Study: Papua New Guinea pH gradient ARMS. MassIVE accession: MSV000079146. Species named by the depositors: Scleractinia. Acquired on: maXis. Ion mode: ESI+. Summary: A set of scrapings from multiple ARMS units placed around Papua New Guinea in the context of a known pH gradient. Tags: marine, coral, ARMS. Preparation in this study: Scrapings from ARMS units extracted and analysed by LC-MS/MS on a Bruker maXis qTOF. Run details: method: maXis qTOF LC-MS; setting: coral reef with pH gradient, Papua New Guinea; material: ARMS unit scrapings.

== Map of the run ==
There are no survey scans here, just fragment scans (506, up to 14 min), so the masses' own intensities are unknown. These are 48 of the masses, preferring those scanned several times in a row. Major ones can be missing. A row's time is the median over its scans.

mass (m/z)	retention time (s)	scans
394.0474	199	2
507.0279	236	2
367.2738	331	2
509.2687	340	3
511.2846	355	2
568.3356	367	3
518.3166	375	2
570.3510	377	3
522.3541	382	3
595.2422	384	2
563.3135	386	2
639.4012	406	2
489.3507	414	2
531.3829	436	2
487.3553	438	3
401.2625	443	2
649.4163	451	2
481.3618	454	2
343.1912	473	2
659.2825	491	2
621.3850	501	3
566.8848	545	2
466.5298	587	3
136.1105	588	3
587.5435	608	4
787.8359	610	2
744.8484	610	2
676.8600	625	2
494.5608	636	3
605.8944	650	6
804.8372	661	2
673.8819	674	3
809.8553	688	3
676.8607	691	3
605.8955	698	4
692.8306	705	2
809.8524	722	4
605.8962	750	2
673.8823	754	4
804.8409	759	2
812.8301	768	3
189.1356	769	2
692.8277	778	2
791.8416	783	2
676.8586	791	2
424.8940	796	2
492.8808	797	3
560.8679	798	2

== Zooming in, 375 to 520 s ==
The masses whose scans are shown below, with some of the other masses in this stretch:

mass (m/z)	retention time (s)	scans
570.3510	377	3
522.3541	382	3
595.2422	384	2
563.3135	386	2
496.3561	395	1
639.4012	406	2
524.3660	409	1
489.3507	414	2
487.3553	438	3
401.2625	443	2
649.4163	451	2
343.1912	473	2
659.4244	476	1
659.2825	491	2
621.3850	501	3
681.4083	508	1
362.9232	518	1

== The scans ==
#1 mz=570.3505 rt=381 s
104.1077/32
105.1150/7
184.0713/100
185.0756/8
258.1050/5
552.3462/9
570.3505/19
Likely the lipid LPC 22:5 (C30H52NO7P, [M+H]+).
Fragment ions: 104.1077 C5H14NO+; 184.0713 C5H15NO4P+; 552.3462 C30H51NO6P+ (loss of H2O)

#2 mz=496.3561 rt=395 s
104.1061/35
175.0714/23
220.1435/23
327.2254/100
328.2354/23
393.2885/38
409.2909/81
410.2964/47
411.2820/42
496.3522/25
Tentative composition C26H51NNaO6+. This ion alone may not settle the call.

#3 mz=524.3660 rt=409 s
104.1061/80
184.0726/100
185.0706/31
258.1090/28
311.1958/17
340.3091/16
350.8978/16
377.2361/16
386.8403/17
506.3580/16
Tentative composition C26H55NO7P+.
Fragment ions: 104.1061 C5H14NO+; 184.0726 C5H15NO4P+; 311.1958 C14H32O5P+; 506.3580 C26H53NO6P+ (loss of H2O)

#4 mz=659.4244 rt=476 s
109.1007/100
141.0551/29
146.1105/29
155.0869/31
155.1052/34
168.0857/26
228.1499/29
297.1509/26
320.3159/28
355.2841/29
Tentatively Fucoxanthin, CC(=O)OC1CC(C)(C)C(=C=CC(C)=CC=CC(C)=CC=CC=C(C)C=CC=C(C)C(=O)CC23OC2(C)CC(O)CC3(C)C)C(C)(O)C1 (C42H58O6, [M+H]+). This scan alone may not settle the call.
Fragment ions: 109.1007 C8H13+; 141.0551 C7H9O3+; 155.0869 C12H11+; 155.1052 C9H15O2+; 297.1509 C19H21O3+; 355.2841 C21H39O4+
Candidates for C42H58O6 [M+H]+, with the chance of each: Fucoxanthin, CC(=O)OC1CC(C)(C)C(=C=CC(C)=CC=CC(C)=CC=CC=C(C)C=CC=C(C)C(=O)CC23OC2(C)CC(O)CC3(C)C)C(C)(O)C1 (54%); CC(=O)OC1CC(O)C(=C=C(C)C(C)=CC=CC(C)=CC=CC=C(C)C=CC=C(C)C(=O)CC23OC2(C)CC(O)CC3(C)C)C(C)(C)C1 (3%); none of these (43%)

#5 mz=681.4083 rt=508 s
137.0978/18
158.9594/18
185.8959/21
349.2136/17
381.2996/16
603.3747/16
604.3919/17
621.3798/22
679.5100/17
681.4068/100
Tentative composition C42H58NaO6+. This spectrum alone may not be enough to confirm it.

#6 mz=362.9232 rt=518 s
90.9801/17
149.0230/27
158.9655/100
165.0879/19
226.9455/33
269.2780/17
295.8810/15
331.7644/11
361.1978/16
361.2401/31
Reads as salt cluster ion. This scan alone may not settle the call.

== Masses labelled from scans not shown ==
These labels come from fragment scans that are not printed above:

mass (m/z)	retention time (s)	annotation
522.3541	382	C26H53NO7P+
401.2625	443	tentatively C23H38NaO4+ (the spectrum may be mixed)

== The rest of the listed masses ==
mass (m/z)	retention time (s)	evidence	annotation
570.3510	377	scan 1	likely LPC 22:5, C30H52NO7P [M+H]+
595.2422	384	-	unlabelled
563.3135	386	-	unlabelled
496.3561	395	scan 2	tentatively C26H51NNaO6+
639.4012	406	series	probably a PEG-type polymer or detergent, one of a series 44.026 Da apart in neutral mass
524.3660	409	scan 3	tentatively C26H55NO7P+
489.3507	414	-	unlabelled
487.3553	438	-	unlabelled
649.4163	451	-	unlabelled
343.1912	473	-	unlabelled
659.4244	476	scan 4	tentatively Fucoxanthin, C42H58O6 [M+H]+
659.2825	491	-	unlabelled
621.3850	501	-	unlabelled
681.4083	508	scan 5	tentatively C42H58NaO6+
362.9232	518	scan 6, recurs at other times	probably a salt cluster ion (perhaps background, or a peak's tail)